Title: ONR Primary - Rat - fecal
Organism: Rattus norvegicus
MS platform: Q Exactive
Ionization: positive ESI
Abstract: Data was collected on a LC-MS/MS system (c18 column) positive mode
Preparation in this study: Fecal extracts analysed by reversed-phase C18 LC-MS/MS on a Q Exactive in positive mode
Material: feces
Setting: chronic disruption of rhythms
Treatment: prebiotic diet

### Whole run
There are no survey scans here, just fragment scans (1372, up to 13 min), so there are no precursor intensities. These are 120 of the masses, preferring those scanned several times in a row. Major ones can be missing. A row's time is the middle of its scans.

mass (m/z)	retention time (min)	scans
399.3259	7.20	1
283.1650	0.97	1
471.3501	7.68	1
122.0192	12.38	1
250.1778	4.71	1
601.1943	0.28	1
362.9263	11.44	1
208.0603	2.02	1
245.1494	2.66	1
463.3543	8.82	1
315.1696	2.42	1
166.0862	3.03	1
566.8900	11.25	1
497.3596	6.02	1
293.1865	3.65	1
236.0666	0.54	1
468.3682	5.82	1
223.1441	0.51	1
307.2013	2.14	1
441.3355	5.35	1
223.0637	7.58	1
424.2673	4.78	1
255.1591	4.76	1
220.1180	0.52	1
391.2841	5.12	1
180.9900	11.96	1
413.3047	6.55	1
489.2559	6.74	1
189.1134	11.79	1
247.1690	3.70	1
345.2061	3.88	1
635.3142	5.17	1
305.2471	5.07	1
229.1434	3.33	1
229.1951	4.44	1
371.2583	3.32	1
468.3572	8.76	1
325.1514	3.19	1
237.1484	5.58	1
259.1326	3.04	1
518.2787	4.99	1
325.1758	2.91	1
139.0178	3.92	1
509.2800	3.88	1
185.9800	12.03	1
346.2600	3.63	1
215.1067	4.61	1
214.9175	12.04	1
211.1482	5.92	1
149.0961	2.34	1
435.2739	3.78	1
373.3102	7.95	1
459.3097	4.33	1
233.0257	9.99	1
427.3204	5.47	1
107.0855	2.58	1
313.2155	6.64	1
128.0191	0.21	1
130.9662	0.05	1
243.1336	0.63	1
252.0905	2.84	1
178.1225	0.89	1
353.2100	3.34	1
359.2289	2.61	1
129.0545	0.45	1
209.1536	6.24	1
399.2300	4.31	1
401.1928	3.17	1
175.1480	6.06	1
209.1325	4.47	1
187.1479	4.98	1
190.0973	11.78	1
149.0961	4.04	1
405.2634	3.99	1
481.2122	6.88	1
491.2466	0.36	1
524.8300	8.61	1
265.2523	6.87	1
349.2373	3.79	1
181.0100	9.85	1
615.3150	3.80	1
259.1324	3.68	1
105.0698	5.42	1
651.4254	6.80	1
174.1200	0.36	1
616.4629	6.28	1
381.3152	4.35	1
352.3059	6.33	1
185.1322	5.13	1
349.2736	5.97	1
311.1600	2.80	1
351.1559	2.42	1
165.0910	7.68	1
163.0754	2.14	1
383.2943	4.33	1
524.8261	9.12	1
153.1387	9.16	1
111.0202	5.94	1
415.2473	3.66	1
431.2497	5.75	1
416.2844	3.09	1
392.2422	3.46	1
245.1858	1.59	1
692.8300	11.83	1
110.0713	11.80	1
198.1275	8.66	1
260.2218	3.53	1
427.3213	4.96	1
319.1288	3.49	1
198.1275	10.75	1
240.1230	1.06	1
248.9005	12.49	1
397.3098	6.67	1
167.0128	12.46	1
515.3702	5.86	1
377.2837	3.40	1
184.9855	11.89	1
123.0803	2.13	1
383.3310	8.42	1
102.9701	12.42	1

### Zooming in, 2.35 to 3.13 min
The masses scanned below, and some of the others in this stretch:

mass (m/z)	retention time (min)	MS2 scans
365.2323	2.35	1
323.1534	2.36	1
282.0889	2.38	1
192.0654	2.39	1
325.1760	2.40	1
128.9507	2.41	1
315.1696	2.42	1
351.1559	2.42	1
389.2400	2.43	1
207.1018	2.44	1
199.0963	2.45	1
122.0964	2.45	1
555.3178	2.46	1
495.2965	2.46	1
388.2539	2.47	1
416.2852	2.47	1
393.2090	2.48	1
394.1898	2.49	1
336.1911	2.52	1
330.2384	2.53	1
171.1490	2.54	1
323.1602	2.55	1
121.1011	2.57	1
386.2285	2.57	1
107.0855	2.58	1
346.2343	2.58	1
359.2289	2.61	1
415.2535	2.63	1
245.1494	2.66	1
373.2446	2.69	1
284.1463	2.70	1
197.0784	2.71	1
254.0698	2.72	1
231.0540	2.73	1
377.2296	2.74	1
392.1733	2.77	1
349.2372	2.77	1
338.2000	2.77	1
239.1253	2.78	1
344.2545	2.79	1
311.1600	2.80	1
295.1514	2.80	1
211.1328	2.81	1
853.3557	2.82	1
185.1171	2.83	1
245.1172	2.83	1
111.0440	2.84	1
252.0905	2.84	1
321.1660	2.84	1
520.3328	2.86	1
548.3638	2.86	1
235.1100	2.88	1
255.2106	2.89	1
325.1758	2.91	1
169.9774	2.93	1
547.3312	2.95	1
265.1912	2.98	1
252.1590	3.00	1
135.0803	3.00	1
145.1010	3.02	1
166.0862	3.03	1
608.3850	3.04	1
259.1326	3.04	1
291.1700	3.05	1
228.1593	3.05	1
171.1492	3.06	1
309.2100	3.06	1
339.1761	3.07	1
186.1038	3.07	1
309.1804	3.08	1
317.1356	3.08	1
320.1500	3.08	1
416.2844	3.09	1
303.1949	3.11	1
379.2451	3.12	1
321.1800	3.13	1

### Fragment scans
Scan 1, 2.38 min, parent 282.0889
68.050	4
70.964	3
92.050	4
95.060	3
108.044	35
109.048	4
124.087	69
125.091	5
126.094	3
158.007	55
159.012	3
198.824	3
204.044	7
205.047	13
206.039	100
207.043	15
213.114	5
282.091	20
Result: Fragments with one fitting formula: 124.087 C6H10N3+, 108.044 C6H6NO+.

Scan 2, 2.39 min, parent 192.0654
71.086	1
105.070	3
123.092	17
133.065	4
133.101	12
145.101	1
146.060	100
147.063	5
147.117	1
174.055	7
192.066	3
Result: [M+H]+ of C10H9NO3; best candidate, uncertain: 5-hydroxyindole-3-acetic acid, O=C(O)Cc1c[nH]c2ccc(O)cc12.
Annotated peaks: 192.066 C10H10NO3+ (precursor) | 174.055 C10H8NO2+ loss of H2O | 146.060 C9H8NO+ loss of CH2O2
Structure candidates for C10H9NO3 [M+H]+, most likely first: 5-hydroxyindole-3-acetic acid, O=C(O)Cc1c[nH]c2ccc(O)cc12 0.55 | (2-oxo-2,3-dihydro-1H-indol-3-yl)acetic acid, O=C(O)CC1C(O)=Nc2ccccc21 0.07 | none of these 0.38

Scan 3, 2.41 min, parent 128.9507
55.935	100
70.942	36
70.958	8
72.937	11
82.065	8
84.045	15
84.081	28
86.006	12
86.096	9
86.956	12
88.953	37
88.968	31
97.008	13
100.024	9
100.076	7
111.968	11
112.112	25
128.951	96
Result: Likely inorganic or metal-containing ion.

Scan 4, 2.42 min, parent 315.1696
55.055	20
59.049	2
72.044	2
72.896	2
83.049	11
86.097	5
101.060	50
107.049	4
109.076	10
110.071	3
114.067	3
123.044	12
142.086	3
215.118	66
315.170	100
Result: Tentative composition C18H23N2O3+.
Annotated peaks: 315.170 C18H23N2O3+ (precursor) | 215.118 C13H15N2O+ | 123.044 C7H7O2+ | 109.076 C6H9N2+ | 107.049 C7H7O+ | 101.060 C5H9O2+ | 86.097 C5H12N+ | 83.049 C5H7O+ | 55.055 C4H7+

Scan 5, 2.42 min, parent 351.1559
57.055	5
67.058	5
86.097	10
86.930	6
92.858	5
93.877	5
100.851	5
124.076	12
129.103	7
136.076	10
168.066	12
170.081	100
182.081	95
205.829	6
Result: Fragments with one fitting formula: 170.081 C8H12NO3+, 168.066 C8H10NO3+, 136.076 C8H10NO+, 129.103 C6H13N2O+, 124.076 C7H10NO+, 86.097 C5H12N+. Formula candidates: C17H23N2O6+, score 0.16.

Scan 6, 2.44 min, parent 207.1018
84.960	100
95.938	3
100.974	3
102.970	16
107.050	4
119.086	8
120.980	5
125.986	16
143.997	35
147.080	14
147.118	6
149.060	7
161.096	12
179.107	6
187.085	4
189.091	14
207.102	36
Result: Likely calcium adduct ion: CaC6H19N2O3+.

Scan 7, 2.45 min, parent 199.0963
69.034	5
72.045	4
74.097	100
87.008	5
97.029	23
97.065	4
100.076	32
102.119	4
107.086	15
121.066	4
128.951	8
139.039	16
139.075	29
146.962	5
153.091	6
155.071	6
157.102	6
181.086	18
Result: Ion C10H15O4+, likely [M+H]+ of C10H14O4; structure open. Much of the strong signal is not assigned to this ion.

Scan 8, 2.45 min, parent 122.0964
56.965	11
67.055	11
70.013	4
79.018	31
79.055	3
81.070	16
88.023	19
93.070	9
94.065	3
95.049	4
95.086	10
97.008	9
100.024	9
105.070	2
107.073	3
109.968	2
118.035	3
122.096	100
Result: The ion is C8H12N+.

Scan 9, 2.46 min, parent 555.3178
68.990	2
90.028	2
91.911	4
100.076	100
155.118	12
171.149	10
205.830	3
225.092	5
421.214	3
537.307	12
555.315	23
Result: Tentative composition C30H43N4O6+. A better scan would help confirm this.
Annotated peaks: 555.315 C30H43N4O6+ (precursor) | 537.307 C30H41N4O5+ loss of H2O | 225.092 C15H13O2+ | 171.149 C9H19N2O+ | 155.118 C8H15N2O+ | 100.076 C5H10NO+

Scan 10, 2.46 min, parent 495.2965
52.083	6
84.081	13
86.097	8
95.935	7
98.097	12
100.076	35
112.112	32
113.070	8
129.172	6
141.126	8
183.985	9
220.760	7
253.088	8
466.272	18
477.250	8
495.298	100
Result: Ion C28H39N4O4+, likely [M+H]+ of C28H38N4O4; structure open.
Annotated peaks: 495.298 C28H39N4O4+ (precursor) | 466.272 C27H36N3O4+ loss of CH3N | 113.070 C5H9N2O+ | 112.112 C7H14N+ | 100.076 C5H10NO+ | 98.097 C6H12N+ | 86.097 C5H12N+ | 84.081 C5H10N+
Structure candidates for C28H38N4O4 [M+H]+, most likely first: COc1cc2c(NC3CCN(C)CC3)cc(-c3ccc(CO)o3)nc2cc1OCCCN1CCCC1 0.18 | COc1c(OCCCN2CCCC2)cc2nc(-c3ccc(C)o3)cc(NC3CCN(C)CC3)c2c1O (in silico) 0.08 | COc1cc2c(NC3CC[N+](C)([O-])CC3)cc(-c3ccc(C)o3)nc2cc1OCCCN1CCCC1 (in silico) 0.05 | none of these 0.69

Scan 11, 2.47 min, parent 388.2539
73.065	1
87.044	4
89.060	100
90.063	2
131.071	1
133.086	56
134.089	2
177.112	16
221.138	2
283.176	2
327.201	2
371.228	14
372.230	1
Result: Octaethylene glycol, OCCOCCOCCOCCOCCOCCOCCOCCO; C16H34O9, [M+NH4]+. No standard was run.
Annotated peaks: 371.228 C16H35O9+ loss of NH3 | 177.112 C8H17O4+ | 133.086 C6H13O3+ | 89.060 C4H9O2+ | 87.044 C4H7O2+
Structure candidates for C16H34O9 [M+NH4]+, most likely first: Octaethylene glycol, OCCOCCOCCOCCOCCOCCOCCOCCO 0.90 | none of these 0.10

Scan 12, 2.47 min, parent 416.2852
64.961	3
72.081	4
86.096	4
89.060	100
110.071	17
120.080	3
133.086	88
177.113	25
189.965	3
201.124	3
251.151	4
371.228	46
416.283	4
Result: Ion C18H42NO9+, likely [M+NH4]+ of C18H38O9; structure open.
Annotated peaks: 416.283 C18H42NO9+ (precursor) | 371.228 C16H35O9+ loss of C2H7N | 177.113 C8H17O4+ | 133.086 C6H13O3+ | 89.060 C4H9O2+
Structure candidates for C18H38O9 [M+NH4]+, most likely first: 3,6,9,12,15,18,21,24-octaoxahexacosan-1-ol, CCOCCOCCOCCOCCOCCOCCOCCOCCO 0.41 | none of these 0.59

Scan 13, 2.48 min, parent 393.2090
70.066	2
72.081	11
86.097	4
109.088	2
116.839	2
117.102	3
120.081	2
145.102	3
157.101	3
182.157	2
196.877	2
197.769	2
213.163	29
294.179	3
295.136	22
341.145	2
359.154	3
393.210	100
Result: Appears at about the same time as scan 11, and the two masses fit one molecule, C16H34O9, as [M+NH4]+ there and [M+Na]+ here. Going by this scan only: Fragments with one fitting formula: 157.101 C12H13+, 145.102 C11H13+, 120.081 C8H10N+, 117.102 C5H13N2O+, 86.097 C5H12N+, 72.081 C4H10N+, 70.066 C4H8N+.

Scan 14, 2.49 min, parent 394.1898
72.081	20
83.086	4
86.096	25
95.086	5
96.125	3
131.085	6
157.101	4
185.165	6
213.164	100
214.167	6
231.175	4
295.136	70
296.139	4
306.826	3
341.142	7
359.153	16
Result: Mass differences fit H2O + NH3 to 359.153. Fragments with one fitting formula: 131.085 C10H11+, 95.086 C7H11+, 86.096 C5H12N+, 72.081 C4H10N+. Often a marker: 86.096 (leucine or isoleucine immonium); isomers are possible.

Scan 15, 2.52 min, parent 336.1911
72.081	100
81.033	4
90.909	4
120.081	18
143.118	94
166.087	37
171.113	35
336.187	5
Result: Tentatively Ala-Val-Phe, CC(N)C(=O)NC(C(=O)NC(Cc1ccccc1)C(=O)O)C(C)C or a related isomer (C17H25N3O4, [M+H]+).
Annotated peaks: 171.113 C8H15N2O2+ | 166.087 C9H12NO2+ | 143.118 C7H15N2O+ | 120.081 C8H10N+ | 72.081 C4H10N+
Structure candidates for C17H25N3O4 [M+H]+, most likely first: Ala-Val-Phe, CC(N)C(=O)NC(C(=O)NC(Cc1ccccc1)C(=O)O)C(C)C 0.25 | Val-Ala-Phe, CC(NC(=O)C(N)C(C)C)C(=O)NC(Cc1ccccc1)C(=O)O 0.07 | none of these 0.68

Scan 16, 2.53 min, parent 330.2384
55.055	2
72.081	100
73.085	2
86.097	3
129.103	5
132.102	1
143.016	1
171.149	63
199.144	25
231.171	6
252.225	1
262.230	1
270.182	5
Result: Ion C16H32N3O4+, likely [M+H]+ of C16H31N3O4; structure open.
Annotated peaks: 270.182 C13H24N3O3+ loss of C3H8O | 231.171 C11H23N2O3+ loss of C5H9NO | 199.144 C10H19N2O2+ | 171.149 C9H19N2O+ | 129.103 C6H13N2O+ | 72.081 C4H10N+
Structure candidates for C16H31N3O4 [M+H]+, most likely first: Val-Val-Leu, CC(C)CC(NC(=O)C(NC(=O)C(N)C(C)C)C(C)C)C(=O)O 0.29 | Val-Val-Ile, CCC(C)C(NC(=O)C(NC(=O)C(N)C(C)C)C(C)C)C(=O)O 0.18 | none of these 0.53

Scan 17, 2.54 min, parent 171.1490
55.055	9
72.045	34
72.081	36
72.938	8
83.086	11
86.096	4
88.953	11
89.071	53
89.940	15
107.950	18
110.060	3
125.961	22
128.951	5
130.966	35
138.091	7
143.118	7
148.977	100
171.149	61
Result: Tentative composition C9H19N2O+.

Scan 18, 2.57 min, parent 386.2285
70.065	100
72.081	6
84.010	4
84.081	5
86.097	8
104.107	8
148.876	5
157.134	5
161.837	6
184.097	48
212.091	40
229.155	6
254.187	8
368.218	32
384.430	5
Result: Tentative composition C18H32N3O6+.
Annotated peaks: 368.218 C18H30N3O5+ loss of H2O | 254.187 C13H24N3O2+ | 229.155 C11H21N2O3+ | 184.097 C9H14NO3+ | 157.134 C8H17N2O+ | 104.107 C5H14NO+ | 86.097 C5H12N+ | 84.081 C5H10N+ | 72.081 C4H10N+ | 70.065 C4H8N+

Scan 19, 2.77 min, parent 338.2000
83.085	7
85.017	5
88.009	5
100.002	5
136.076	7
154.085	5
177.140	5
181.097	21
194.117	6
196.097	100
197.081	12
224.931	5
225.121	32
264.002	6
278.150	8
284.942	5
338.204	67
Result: Fragments with one fitting formula: 136.076 C8H10NO+, 83.085 C6H11+.

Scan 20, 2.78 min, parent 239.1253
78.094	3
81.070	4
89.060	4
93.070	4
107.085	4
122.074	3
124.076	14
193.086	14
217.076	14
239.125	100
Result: The ion is C11H20NaO4+. This ion alone may not settle the call.

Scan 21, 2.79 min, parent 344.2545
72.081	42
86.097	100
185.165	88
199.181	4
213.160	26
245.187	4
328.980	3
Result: Ion C17H34N3O4+, likely [M+H]+ of C17H33N3O4; structure open.
Annotated peaks: 245.187 C12H25N2O3+ loss of C5H9NO | 213.160 C11H21N2O2+ | 185.165 C10H21N2O+ | 86.097 C5H12N+ | 72.081 C4H10N+
Structure candidates for C17H33N3O4 [M+H]+, most likely first: Val-Ile-Ile, CCC(C)C(NC(=O)C(NC(=O)C(N)C(C)C)C(C)CC)C(=O)O 0.06 | Val-Ile-Leu, CCC(C)C(NC(=O)C(N)C(C)C)C(=O)NC(CC(C)C)C(=O)O 0.04 | Val-Leu-Ile, CCC(C)C(NC(=O)C(CC(C)C)NC(=O)C(N)C(C)C)C(=O)O 0.03 | none of these 0.87

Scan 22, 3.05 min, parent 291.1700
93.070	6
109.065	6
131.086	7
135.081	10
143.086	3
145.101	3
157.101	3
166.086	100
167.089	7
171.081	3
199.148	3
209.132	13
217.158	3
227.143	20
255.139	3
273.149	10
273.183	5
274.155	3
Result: Fragments with one fitting formula: 135.081 C9H11O+, 131.086 C10H11+, 109.065 C7H9O+, 93.070 C7H9+. Formula candidates: C16H23N2O3+, score 0.41.

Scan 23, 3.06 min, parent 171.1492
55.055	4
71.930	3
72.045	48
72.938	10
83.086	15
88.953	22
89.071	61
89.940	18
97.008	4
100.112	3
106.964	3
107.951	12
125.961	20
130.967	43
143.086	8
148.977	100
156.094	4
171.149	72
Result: Tentative composition C9H19N2O+.

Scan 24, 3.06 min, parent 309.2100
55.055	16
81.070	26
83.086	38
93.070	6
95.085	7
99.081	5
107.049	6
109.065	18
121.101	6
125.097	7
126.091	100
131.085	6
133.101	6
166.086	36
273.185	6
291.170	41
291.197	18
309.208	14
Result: Fragments with one fitting formula: 133.101 C10H13+, 131.085 C10H11+, 121.101 C9H13+, 109.065 C7H9O+, 107.049 C7H7O+, 99.081 C6H11O+, 95.085 C7H11+, 93.070 C7H9+, 83.086 C6H11+, 81.070 C6H9+, 55.055 C4H7+.

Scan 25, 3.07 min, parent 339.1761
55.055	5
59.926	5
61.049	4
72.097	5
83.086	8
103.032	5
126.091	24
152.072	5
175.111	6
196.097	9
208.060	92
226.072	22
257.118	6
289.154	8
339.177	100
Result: Fragments with one fitting formula: 126.091 C7H12NO+, 83.086 C6H11+, 55.055 C4H7+.

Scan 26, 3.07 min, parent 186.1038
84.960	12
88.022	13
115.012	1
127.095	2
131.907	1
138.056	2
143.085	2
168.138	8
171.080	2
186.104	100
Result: Fragments with one fitting formula: 143.085 C11H11+.

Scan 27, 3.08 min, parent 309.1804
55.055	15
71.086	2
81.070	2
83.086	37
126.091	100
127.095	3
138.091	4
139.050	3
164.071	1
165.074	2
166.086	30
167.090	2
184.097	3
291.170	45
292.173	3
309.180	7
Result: Ion C16H25N2O4+, likely [M+H]+ of C16H24N2O4; structure open. A better scan would help confirm this.
Annotated peaks: 309.180 C16H25N2O4+ (precursor) | 291.170 C16H23N2O3+ loss of H2O | 166.086 C9H12NO2+ | 138.091 C8H12NO+ | 126.091 C7H12NO+ | 83.086 C6H11+ | 55.055 C4H7+
Structure candidates for C16H24N2O4 [M+H]+, most likely first: COC(=O)C(CC(C)C)NC(=O)C(N)Cc1ccc(O)cc1 (in silico) 0.17 | none of these 0.83

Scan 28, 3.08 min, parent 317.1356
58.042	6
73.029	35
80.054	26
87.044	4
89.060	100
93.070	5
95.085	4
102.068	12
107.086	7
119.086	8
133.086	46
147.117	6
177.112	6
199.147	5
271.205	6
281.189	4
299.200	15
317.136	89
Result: Tentative composition C16H22NaO5+. A better scan would help confirm this.
Annotated peaks: 317.136 C16H22NaO5+ (precursor) | 177.112 C8H17O4+ | 147.117 C11H15+ | 133.086 C6H13O3+ | 119.086 C9H11+ | 107.086 C8H11+ | 93.070 C7H9+ | 89.060 C4H9O2+ | 87.044 C4H7O2+ | 73.029 C3H5O2+

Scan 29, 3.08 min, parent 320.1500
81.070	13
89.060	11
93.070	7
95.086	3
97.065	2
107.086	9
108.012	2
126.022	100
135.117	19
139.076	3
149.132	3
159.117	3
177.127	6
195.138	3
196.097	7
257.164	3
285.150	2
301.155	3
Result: Fragments with one fitting formula: 135.117 C10H15+, 107.086 C8H11+, 93.070 C7H9+, 89.060 C4H9O2+, 81.070 C6H9+.

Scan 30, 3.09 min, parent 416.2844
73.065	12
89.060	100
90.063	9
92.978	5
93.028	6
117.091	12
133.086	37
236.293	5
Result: Likely 3,6,9,12,15,18,21,24-octaoxahexacosan-1-ol, CCOCCOCCOCCOCCOCCOCCOCCOCCO (C18H38O9, [M+NH4]+).
Annotated peaks: 133.086 C6H13O3+ | 117.091 C6H13O2+ | 89.060 C4H9O2+ | 73.065 C4H9O+
Structure candidates for C18H38O9 [M+NH4]+, most likely first: 3,6,9,12,15,18,21,24-octaoxahexacosan-1-ol, CCOCCOCCOCCOCCOCCOCCOCCOCCO 0.71 | none of these 0.29

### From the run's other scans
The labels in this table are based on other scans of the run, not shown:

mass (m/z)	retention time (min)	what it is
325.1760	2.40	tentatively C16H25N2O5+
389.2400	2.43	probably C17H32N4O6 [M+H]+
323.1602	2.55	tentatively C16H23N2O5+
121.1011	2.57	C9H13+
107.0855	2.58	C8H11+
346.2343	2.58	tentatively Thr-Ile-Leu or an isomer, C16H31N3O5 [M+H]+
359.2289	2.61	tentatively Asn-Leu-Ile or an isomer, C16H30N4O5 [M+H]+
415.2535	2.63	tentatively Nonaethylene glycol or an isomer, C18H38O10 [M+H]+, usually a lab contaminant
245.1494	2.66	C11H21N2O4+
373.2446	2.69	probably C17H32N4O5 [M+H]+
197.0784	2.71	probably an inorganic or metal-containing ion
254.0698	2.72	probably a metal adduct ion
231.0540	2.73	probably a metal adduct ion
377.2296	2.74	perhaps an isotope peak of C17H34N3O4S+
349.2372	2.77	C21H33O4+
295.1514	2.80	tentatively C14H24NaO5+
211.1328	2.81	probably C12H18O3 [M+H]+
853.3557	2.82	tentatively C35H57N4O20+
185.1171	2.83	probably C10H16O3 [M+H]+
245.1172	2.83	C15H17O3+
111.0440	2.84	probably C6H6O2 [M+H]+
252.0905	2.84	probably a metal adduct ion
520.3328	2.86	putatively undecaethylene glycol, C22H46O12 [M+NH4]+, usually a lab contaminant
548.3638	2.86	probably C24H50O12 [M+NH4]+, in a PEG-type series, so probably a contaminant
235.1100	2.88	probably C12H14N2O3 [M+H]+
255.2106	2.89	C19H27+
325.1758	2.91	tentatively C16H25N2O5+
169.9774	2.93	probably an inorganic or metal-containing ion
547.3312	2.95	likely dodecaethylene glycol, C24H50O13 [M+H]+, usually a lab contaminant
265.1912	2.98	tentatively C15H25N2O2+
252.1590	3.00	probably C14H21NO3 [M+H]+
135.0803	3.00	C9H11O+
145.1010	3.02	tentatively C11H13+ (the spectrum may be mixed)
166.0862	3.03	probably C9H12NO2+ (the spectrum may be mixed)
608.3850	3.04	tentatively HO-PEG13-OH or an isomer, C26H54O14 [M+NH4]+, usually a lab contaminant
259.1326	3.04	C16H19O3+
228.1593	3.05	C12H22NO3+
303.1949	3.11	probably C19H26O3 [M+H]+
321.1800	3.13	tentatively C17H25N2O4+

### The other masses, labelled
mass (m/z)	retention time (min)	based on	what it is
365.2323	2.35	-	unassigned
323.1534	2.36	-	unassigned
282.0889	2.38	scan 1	unassigned
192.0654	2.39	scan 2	tentatively 5-hydroxyindole-3-acetic acid, C10H9NO3 [M+H]+
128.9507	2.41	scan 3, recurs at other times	probably an inorganic or metal-containing ion (perhaps background, or a peak's tail)
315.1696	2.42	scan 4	tentatively C18H23N2O3+
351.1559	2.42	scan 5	unassigned
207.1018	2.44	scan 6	probably a calcium adduct ion
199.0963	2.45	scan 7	probably C10H14O4 [M+H]+ (the spectrum may be mixed)
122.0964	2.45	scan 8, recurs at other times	probably C8H12N+ (perhaps background, or a peak's tail)
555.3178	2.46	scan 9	tentatively C30H43N4O6+
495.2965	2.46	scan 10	probably C28H38N4O4 [M+H]+
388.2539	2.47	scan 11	Octaethylene glycol, C16H34O9 [M+NH4]+, usually a lab contaminant
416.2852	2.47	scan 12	probably C18H38O9 [M+NH4]+, in a PEG-type series, so probably a contaminant
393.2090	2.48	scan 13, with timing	probably [M+Na]+ of the molecule that gives 388.2539 (Octaethylene glycol), usually a lab contaminant
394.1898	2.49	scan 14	unassigned
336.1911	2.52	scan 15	tentatively Ala-Val-Phe or an isomer, C17H25N3O4 [M+H]+
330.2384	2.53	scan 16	probably C16H31N3O4 [M+H]+
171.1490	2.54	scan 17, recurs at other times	tentatively C9H19N2O+ (perhaps background, or a peak's tail)
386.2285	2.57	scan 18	tentatively C18H32N3O6+
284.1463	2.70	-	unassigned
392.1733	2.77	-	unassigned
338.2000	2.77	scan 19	unassigned
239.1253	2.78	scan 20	probably C11H20NaO4+
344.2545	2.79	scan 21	probably C17H33N3O4 [M+H]+
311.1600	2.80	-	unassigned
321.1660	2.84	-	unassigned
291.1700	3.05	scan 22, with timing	probably [M+H-H2O]+ of the molecule that gives 309.1804 (C16H24N2O4)
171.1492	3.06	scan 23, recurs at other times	tentatively C9H19N2O+ (perhaps background, or a peak's tail)
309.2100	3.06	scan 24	unassigned
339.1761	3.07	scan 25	unassigned
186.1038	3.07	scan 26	unassigned
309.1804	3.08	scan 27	probably C16H24N2O4 [M+H]+
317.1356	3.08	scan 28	tentatively C16H22NaO5+
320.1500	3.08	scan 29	unassigned
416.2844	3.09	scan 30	likely 3,6,9,12,15,18,21,24-octaoxahexacosan-1-ol, C18H38O9 [M+NH4]+, usually a lab contaminant
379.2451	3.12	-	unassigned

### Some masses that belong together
- At 2.47 min, 2 masses probably come from one molecule, Octaethylene glycol (C16H34O9), usually a lab contaminant: 388.2539 [M+NH4]+ and 393.2090 [M+Na]+.
- At 3.08 min, 2 masses probably come from one molecule, C16H24N2O4: 309.1804 [M+H]+ and 291.1700 [M+H-H2O]+.